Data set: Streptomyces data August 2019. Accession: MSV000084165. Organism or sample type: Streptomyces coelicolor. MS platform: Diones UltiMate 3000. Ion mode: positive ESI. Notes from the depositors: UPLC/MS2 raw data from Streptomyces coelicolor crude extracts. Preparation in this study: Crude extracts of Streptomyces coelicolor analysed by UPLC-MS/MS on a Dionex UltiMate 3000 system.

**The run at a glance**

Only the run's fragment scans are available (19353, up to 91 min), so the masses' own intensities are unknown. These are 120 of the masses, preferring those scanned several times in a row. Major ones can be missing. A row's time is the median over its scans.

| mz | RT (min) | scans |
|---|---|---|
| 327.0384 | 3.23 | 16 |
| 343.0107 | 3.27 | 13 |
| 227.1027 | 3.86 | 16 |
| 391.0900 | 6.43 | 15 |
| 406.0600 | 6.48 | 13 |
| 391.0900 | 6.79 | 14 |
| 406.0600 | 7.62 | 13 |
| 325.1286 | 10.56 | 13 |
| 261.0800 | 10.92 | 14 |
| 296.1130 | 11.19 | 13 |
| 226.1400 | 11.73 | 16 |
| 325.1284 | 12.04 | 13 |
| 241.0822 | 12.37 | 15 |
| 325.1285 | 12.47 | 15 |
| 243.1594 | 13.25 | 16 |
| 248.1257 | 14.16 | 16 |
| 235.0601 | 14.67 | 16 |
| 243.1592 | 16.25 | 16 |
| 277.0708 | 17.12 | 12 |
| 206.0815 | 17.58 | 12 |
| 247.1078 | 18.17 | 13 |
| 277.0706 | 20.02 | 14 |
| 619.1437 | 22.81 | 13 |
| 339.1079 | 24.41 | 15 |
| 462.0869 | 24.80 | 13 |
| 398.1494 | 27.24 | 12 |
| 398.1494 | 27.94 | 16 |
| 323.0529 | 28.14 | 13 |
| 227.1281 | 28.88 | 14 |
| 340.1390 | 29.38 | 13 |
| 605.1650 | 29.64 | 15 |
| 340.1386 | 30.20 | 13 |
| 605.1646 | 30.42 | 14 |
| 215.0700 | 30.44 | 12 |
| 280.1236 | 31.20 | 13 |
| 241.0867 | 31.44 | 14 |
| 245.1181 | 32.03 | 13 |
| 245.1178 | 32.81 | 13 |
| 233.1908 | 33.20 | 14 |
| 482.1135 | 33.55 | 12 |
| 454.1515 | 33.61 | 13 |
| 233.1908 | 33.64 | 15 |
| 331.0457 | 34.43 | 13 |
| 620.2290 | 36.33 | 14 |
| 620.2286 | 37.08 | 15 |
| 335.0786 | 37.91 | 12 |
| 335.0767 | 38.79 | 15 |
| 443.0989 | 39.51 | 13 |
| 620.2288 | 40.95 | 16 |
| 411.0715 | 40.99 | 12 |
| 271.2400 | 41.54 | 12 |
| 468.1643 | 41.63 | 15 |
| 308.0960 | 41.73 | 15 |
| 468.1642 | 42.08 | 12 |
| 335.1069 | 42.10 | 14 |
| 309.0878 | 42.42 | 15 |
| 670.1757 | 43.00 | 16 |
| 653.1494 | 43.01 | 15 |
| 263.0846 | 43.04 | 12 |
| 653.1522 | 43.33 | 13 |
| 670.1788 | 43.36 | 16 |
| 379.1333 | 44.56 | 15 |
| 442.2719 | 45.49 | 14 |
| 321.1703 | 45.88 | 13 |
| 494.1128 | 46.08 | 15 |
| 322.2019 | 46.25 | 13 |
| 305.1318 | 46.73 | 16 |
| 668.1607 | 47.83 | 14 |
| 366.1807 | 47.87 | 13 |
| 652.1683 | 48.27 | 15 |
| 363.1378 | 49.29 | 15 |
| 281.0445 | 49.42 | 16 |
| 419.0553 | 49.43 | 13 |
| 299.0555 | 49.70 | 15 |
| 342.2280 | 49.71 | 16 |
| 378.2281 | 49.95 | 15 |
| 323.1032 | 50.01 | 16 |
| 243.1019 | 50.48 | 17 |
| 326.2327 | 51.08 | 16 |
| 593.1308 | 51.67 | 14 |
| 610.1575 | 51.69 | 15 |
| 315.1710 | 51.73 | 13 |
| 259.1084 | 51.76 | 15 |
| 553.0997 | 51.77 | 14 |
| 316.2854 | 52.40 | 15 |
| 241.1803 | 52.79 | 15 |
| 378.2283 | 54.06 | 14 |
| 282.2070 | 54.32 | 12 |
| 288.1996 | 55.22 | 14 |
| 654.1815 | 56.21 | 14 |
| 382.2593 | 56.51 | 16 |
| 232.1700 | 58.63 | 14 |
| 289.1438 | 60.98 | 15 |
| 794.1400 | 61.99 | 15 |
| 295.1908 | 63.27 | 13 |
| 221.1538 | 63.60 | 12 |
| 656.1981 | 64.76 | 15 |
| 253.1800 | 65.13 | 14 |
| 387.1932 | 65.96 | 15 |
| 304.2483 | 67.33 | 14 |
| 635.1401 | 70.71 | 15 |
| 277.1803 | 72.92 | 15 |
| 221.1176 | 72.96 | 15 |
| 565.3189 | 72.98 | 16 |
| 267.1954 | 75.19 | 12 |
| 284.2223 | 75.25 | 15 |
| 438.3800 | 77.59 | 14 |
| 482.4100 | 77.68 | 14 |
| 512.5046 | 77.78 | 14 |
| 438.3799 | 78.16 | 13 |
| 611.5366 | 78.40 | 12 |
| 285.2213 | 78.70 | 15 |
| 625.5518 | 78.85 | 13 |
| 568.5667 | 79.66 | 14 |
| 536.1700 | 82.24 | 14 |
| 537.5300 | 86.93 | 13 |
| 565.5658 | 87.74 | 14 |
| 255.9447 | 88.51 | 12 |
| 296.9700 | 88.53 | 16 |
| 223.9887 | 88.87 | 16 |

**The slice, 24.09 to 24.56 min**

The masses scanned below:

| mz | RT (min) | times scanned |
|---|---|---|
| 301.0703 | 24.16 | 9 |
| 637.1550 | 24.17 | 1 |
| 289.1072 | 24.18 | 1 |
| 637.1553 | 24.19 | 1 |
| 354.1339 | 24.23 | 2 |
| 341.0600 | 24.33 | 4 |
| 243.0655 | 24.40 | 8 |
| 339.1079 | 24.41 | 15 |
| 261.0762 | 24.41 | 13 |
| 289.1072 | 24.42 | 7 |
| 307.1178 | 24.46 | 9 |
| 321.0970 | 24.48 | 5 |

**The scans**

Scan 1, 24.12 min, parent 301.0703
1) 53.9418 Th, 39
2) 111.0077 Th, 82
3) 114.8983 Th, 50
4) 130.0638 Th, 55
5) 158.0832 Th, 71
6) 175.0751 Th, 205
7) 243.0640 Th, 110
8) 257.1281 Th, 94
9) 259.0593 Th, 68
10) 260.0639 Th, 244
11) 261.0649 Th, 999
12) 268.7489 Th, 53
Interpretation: The ion is C16H13O6+. Possibly formed in the source. Some main peaks are unassigned, so the spectrum may be mixed.

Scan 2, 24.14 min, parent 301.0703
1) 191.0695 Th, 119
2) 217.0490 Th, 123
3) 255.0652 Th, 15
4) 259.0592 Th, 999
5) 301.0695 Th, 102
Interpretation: The ion is C16H13O6+. A better scan would help confirm this. Confidence 0.97.
Peaks:
- 301.0695 = C16H13O6+ precursor
- 259.0592 = C14H11O5+ loss of C2H2O
- 217.0490 = C12H9O4+ loss of C4H4O2

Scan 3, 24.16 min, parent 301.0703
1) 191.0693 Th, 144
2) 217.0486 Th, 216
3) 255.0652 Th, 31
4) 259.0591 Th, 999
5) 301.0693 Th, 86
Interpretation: The ion is C16H13O6+. A better scan would help confirm this. Confidence 0.98.
Peaks:
- 301.0693 = C16H13O6+ precursor
- 259.0591 = C14H11O5+ loss of C2H2O
- 217.0486 = C12H9O4+ loss of C4H4O2

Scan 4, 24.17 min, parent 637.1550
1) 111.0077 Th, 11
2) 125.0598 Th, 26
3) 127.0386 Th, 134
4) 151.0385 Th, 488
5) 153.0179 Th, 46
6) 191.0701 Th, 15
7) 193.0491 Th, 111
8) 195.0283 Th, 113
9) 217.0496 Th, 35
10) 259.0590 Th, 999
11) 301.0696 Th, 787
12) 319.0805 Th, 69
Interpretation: Best ion formula, uncertain: C32H29O14+. Confidence 0.89.
Peaks:
- 319.0805 = C16H15O7+
- 301.0696 = C16H13O6+
- 259.0590 = C14H11O5+
- 195.0283 = C9H7O5+
- 193.0491 = C10H9O4+
- 153.0179 = C7H5O4+
- 151.0385 = C8H7O3+
- 127.0386 = C6H7O3+

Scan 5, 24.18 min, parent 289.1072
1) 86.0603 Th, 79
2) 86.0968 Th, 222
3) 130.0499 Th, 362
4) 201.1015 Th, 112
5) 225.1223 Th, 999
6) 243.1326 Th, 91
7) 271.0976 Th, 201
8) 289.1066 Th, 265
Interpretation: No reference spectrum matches. No formula scored well. Low-mass fragments fit 130.0499 C5H8NO3+, 86.0968 C5H12N+, 86.0603 C4H8NO+.

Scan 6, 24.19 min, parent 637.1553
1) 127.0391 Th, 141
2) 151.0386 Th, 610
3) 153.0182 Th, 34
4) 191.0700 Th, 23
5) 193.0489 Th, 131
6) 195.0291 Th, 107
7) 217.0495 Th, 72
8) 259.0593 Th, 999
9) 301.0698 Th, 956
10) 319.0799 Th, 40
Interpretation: Best ion formula, uncertain: C32H29O14+. Confidence 0.89.
Peaks:
- 319.0799 = C16H15O7+
- 301.0698 = C16H13O6+
- 259.0593 = C14H11O5+
- 217.0495 = C12H9O4+
- 195.0291 = C9H7O5+
- 193.0489 = C10H9O4+
- 151.0386 = C8H7O3+
- 127.0391 = C6H7O3+

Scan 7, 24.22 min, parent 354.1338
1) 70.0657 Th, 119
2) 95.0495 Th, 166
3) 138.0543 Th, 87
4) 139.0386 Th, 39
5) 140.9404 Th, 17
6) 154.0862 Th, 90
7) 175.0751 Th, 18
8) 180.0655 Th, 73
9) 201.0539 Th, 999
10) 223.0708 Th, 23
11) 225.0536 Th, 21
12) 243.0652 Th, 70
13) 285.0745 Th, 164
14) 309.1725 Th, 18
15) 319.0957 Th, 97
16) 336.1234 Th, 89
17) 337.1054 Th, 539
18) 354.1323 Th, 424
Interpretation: The ion is C20H20NO5+. Confidence 0.99.
Peaks:
- 354.1323 = C20H20NO5+ precursor
- 337.1054 = C20H17O5+ loss of NH3
- 336.1234 = C20H18NO4+ loss of H2O
- 319.0957 = C20H15O4+ loss of H2O + NH3
- 285.0745 = C16H13O5+ loss of C4H7N
- 243.0652 = C14H11O4+
- 201.0539 = C12H9O3+
- 180.0655 = C9H10NO3+
- 154.0862 = C8H12NO2+
- 138.0543 = C7H8NO2+
- 95.0495 = C6H7O+
- 70.0657 = C4H8N+

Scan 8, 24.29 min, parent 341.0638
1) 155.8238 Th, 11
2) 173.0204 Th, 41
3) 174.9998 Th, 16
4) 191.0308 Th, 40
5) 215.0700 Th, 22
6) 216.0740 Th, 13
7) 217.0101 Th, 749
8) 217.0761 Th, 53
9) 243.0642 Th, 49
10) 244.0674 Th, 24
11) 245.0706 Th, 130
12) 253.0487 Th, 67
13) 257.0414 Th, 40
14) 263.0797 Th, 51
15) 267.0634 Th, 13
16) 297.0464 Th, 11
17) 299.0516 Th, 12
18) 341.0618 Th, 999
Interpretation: Tentatively SEK-4b, Cc1cc(O)cc2c1C(=O)CC(O)(Cc1cc(O)cc(=O)o1)O2 (C16H14O7, [M+Na]+). Confidence 0.61.
Possible structures for C16H14O7 [M+Na]+ (probability):
- 0.61 SEK-4b, Cc1cc(O)cc2c1C(=O)CC(O)(Cc1cc(O)cc(=O)o1)O2
- 0.39 something else
Peaks:
- 341.0618 = C16H14NaO7+ precursor
- 257.0414 = C12H10NaO5+ loss of C4H4O2
- 253.0487 = C15H9O4+
- 243.0642 = C14H11O4+ loss of C2H3NaO3
- 217.0101 = C9H6NaO5+
- 191.0308 = C8H8NaO4+
- 173.0204 = C8H6NaO3+

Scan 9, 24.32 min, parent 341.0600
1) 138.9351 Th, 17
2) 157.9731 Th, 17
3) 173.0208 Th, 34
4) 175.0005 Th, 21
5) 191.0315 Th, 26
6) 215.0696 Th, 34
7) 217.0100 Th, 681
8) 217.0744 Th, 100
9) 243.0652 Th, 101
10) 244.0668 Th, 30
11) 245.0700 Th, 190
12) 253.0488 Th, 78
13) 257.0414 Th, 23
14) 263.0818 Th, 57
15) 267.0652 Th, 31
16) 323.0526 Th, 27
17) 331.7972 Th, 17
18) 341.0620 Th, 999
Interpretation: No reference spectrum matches. Candidate ion formulas, none certain: C12H18N2NaO4S2+ 0.12.

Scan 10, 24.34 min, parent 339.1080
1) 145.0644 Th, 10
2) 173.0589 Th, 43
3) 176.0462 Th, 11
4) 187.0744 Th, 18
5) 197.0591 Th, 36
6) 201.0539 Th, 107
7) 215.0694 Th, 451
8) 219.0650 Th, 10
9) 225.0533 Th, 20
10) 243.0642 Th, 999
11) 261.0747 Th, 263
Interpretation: The ion is C16H19O8+. Confidence 1.00.
Peaks:
- 261.0747 = C14H13O5+ loss of C2H6O3
- 243.0642 = C14H11O4+
- 215.0694 = C13H11O3+
- 201.0539 = C12H9O3+
- 173.0589 = C11H9O2+

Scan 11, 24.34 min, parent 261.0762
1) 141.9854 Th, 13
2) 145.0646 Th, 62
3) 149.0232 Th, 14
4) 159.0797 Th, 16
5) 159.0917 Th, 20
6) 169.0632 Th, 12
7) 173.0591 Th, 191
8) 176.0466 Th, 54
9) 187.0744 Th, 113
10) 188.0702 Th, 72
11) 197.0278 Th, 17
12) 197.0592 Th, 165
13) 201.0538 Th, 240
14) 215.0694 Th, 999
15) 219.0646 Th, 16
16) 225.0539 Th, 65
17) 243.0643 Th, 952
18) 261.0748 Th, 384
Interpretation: The ion is C14H13O5+. Confidence 1.00.
Peaks:
- 261.0748 = C14H13O5+ precursor
- 243.0643 = C14H11O4+ loss of H2O
- 225.0539 = C14H9O3+ loss of 2 H2O
- 215.0694 = C13H11O3+ loss of CH2O2
- 201.0538 = C12H9O3+ loss of C2H4O2
- 197.0592 = C13H9O2+ loss of CH2O2 + H2O
- 187.0744 = C12H11O2+ loss of C2H2O3
- 173.0591 = C11H9O2+ loss of C3H4O3
- 145.0646 = C10H9O+

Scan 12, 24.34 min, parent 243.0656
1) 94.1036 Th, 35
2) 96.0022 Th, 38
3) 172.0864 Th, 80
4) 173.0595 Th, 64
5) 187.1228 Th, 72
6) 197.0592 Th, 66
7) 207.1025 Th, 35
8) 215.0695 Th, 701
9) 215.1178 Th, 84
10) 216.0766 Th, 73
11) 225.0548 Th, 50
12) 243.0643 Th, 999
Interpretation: The ion is C14H11O4+. Confidence 0.99.
Possible structures for C14H10O4 [M+H]+ (probability):
- 0.25 Moracin M, Oc1cc(O)cc(-c2cc3ccc(O)cc3o2)c1
- 0.06 piceatannolquinone, O=C1C=CC(C=Cc2cc(O)cc(O)c2)=CC1=O
- 0.04 CC1=CC(=O)C=C(C2=CC(=O)C=C(C)C2=O)C1=O
- 0.65 something else
Peaks:
- 243.0643 = C14H11O4+ precursor
- 225.0548 = C14H9O3+ loss of H2O
- 215.0695 = C13H11O3+ loss of CO
- 197.0592 = C13H9O2+ loss of CH2O2
- 173.0595 = C11H9O2+ loss of C3H2O2

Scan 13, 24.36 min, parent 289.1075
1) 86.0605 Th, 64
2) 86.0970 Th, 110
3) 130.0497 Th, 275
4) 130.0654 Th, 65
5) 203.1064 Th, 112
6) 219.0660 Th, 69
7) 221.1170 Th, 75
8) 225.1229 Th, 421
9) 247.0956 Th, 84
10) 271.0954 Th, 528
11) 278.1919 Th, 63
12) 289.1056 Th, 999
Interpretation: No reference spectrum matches. No formula scored well. Precursor loses H2O to 271.0954, C2H2O to 247.0956, C3H2O3 to 203.1064. Low-mass fragments fit 130.0654 C9H8N+, 130.0497 C5H8NO3+, 86.0970 C5H12N+, 86.0605 C4H8NO+.

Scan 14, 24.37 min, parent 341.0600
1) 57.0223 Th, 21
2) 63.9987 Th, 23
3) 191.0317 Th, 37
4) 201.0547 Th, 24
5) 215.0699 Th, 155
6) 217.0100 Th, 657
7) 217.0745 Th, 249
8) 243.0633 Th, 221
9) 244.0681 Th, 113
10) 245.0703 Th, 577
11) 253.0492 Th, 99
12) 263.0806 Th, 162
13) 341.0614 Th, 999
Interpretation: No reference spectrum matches. Candidate ion formulas, none certain: C12H18N2NaO4S2+ 0.10.

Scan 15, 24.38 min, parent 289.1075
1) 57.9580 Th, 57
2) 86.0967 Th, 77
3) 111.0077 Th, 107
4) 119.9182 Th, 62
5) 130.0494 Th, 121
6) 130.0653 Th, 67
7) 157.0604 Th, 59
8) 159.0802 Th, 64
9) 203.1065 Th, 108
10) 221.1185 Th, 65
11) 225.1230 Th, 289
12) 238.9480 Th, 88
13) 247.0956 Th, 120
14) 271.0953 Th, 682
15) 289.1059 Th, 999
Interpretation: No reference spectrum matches. No formula scored well. Precursor loses H2O to 271.0953, C2H2O to 247.0956, C3H2O3 to 203.1065. Low-mass fragments fit 157.0604 C6H9N2O3+, 130.0653 C9H8N+, 130.0494 C5H8NO3+, 111.0077 C5H3O3+, 86.0967 C5H12N+.

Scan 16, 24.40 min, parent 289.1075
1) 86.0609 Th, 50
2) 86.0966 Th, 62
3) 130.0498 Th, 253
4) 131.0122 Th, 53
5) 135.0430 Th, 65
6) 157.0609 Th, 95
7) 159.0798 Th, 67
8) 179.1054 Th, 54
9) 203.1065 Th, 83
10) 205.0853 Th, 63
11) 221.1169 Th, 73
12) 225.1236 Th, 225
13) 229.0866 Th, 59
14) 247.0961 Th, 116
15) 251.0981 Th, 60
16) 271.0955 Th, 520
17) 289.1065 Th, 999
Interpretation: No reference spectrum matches. No formula scored well. Precursor loses H2O to 271.0955, C2H2O to 247.0961, C2H4O2 to 229.0866, C3H2O3 to 203.1065. Low-mass fragments fit 130.0498 C5H8NO3+, 86.0966 C5H12N+.

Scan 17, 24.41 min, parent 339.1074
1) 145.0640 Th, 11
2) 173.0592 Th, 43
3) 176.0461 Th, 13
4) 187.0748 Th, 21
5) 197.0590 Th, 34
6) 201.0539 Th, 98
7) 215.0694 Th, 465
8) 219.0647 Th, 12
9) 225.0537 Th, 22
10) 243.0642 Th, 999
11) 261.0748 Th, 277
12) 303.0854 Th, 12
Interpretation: The ion is C16H19O8+. Confidence 1.00.
Peaks:
- 261.0748 = C14H13O5+ loss of C2H6O3
- 243.0642 = C14H11O4+
- 215.0694 = C13H11O3+
- 201.0539 = C12H9O3+
- 173.0592 = C11H9O2+

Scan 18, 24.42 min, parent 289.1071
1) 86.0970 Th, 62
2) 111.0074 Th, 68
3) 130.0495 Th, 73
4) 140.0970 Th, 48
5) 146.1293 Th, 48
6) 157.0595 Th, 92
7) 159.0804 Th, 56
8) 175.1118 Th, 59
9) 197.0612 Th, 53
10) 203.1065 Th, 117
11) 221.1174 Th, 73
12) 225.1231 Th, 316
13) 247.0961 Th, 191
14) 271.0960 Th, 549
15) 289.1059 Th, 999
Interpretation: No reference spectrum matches. No formula scored well. Precursor loses H2O to 271.0960, C2H2O to 247.0961, C3H2O3 to 203.1065. Low-mass fragments fit 146.1293 C6H16N3O+, 130.0495 C5H8NO3+, 111.0074 C5H3O3+, 86.0970 C5H12N+.

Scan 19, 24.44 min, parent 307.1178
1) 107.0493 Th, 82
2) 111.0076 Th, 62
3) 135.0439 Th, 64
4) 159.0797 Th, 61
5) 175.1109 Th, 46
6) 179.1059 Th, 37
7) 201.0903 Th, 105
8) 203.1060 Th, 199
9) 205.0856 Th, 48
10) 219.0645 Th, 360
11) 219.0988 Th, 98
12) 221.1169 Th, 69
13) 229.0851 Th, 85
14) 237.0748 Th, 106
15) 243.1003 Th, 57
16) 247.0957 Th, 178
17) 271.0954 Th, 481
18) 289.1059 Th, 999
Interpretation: Likely formula C16H18O6 ([M+H]+, ion C16H19O6+). Confidence 0.98.
Peaks:
- 289.1059 = C16H17O5+ loss of H2O
- 271.0954 = C16H15O4+ loss of 2 H2O
- 247.0957 = C14H15O4+ loss of C2H4O2
- 243.1003 = C15H15O3+ loss of CH2O2 + H2O
- 237.0748 = C12H13O5+ loss of C4H6O
- 229.0851 = C14H13O3+ loss of C2H6O3
- 221.1169 = C13H17O3+ loss of C3H2O3
- 219.0645 = C12H11O4+ loss of C4H8O2
- 205.0856 = C12H13O3+
- 203.1060 = C13H15O2+
- 201.0903 = C13H13O2+
- 175.1109 = C12H15O+
- 159.0797 = C11H11O+
- 135.0439 = C8H7O2+
- 111.0076 = C5H3O3+
- 107.0493 = C7H7O+

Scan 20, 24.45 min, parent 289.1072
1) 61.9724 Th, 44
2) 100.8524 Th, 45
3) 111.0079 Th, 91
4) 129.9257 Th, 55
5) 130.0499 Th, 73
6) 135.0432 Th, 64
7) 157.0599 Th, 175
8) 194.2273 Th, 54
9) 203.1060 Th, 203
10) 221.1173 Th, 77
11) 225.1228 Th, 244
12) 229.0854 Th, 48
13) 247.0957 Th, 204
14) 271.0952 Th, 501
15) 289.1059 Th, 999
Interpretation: Best ion formula, uncertain: C16H17O5+. Confidence 0.58.
Peaks:
- 289.1059 = C16H17O5+ precursor
- 271.0952 = C16H15O4+ loss of H2O
- 247.0957 = C14H15O4+ loss of C2H2O
- 229.0854 = C14H13O3+ loss of C2H4O2
- 203.1060 = C13H15O2+ loss of C3H2O3
- 135.0432 = C8H7O2+
- 111.0079 = C5H3O3+

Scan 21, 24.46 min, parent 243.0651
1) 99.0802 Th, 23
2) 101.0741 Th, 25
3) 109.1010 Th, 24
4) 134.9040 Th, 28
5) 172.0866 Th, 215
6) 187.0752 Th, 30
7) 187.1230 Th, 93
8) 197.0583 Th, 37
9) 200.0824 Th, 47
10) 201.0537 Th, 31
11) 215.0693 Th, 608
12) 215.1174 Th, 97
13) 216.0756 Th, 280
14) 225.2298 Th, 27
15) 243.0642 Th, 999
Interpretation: The ion is C14H11O4+.

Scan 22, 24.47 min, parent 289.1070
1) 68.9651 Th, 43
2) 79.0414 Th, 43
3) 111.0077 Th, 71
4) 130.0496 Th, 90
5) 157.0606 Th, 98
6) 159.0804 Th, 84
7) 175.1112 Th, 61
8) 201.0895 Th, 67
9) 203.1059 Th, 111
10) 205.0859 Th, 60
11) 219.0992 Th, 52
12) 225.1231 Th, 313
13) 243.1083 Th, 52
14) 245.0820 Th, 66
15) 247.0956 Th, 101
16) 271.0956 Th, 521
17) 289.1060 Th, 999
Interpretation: Best ion formula, uncertain: C16H17O5+. Confidence 0.58.
Peaks:
- 289.1060 = C16H17O5+ precursor
- 271.0956 = C16H15O4+ loss of H2O
- 247.0956 = C14H15O4+ loss of C2H2O
- 205.0859 = C12H13O3+ loss of C4H4O2
- 203.1059 = C13H15O2+ loss of C3H2O3
- 201.0895 = C13H13O2+ loss of C3H4O3
- 175.1112 = C12H15O+
- 159.0804 = C11H11O+
- 111.0077 = C5H3O3+

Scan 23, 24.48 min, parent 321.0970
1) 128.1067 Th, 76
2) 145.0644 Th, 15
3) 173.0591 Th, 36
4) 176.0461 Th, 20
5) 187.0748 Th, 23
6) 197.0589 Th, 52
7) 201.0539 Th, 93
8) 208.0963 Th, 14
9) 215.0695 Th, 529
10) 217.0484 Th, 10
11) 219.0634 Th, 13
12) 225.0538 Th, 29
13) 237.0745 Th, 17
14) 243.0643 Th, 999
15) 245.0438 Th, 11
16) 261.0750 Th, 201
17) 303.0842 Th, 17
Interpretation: Likely formula C16H16O7 ([M+H]+, ion C16H17O7+). Confidence 0.88.
Peaks:
- 261.0750 = C14H13O5+ loss of C2H4O2
- 243.0643 = C14H11O4+ loss of C2H6O3
- 215.0695 = C13H11O3+
- 201.0539 = C12H9O3+
- 197.0589 = C13H9O2+

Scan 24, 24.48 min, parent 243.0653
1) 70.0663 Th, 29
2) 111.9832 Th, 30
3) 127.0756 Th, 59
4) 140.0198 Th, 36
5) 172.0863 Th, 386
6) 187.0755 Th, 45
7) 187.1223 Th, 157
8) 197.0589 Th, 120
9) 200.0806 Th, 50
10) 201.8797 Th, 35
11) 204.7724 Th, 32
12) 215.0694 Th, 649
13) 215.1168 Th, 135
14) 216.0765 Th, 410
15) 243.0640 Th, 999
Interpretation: The ion is C14H11O4+. This ion alone may not settle the call.

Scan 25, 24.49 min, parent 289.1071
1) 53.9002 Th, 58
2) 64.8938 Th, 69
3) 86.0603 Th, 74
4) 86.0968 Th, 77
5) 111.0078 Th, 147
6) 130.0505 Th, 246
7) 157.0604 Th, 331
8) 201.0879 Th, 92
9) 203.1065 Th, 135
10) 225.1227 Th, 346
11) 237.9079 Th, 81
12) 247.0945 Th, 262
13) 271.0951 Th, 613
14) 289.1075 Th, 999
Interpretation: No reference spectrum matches. No formula scored well. Precursor loses H2O to 271.0951, C3H2O3 to 203.1065. Low-mass fragments fit 157.0604 C6H9N2O3+, 130.0505 C5H8NO3+, 111.0078 C5H3O3+, 86.0968 C5H12N+, 86.0603 C4H8NO+.

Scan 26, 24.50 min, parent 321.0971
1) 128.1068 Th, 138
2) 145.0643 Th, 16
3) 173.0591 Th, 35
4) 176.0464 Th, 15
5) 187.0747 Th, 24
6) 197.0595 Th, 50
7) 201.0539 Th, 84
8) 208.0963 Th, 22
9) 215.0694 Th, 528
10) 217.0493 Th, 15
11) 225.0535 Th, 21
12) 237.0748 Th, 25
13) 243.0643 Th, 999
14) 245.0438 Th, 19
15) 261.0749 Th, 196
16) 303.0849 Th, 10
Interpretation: Likely formula C16H16O7 ([M+H]+, ion C16H17O7+). Confidence 0.88.
Peaks:
- 261.0749 = C14H13O5+ loss of C2H4O2
- 243.0643 = C14H11O4+ loss of C2H6O3
- 215.0694 = C13H11O3+
- 201.0539 = C12H9O3+
- 197.0595 = C13H9O2+

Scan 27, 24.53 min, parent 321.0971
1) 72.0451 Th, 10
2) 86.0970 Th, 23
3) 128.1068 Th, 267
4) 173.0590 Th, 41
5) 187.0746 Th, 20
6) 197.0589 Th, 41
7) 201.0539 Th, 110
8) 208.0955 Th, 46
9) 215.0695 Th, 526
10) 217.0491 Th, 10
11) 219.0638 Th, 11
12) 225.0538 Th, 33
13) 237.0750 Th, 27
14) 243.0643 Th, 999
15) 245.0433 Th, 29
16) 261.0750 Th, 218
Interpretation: Likely formula C16H16O7 ([M+H]+, ion C16H17O7+). Confidence 0.88.
Peaks:
- 261.0750 = C14H13O5+ loss of C2H4O2
- 243.0643 = C14H11O4+ loss of C2H6O3
- 215.0695 = C13H11O3+
- 201.0539 = C12H9O3+
- 197.0589 = C13H9O2+
- 173.0590 = C11H9O2+

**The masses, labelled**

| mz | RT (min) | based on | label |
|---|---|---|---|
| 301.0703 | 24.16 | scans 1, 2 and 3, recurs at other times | probably C16H13O6+ (the spectrum may be mixed) (perhaps background, or a peak's tail) |
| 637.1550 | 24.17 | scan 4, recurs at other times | tentatively C32H29O14+ (perhaps background, or a peak's tail) |
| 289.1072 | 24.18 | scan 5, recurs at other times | unknown (perhaps background, or a peak's tail) |
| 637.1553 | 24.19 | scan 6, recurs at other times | tentatively C32H29O14+ (perhaps background, or a peak's tail) |
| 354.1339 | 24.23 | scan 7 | C20H20NO5+ |
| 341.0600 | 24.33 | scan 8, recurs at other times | tentatively SEK-4b, C16H14O7 [M+Na]+ (perhaps background, or a peak's tail) |
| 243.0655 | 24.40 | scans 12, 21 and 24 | C14H11O4+ |
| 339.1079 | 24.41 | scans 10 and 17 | C16H19O8+ |
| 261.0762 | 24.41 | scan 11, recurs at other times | C14H13O5+ (perhaps background, or a peak's tail) |
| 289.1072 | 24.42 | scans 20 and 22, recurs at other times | tentatively C16H17O5+ (perhaps background, or a peak's tail) |
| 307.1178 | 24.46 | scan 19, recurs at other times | probably C16H18O6 [M+H]+ (perhaps background, or a peak's tail) |
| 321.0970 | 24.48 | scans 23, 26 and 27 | probably C16H16O7 [M+H]+ |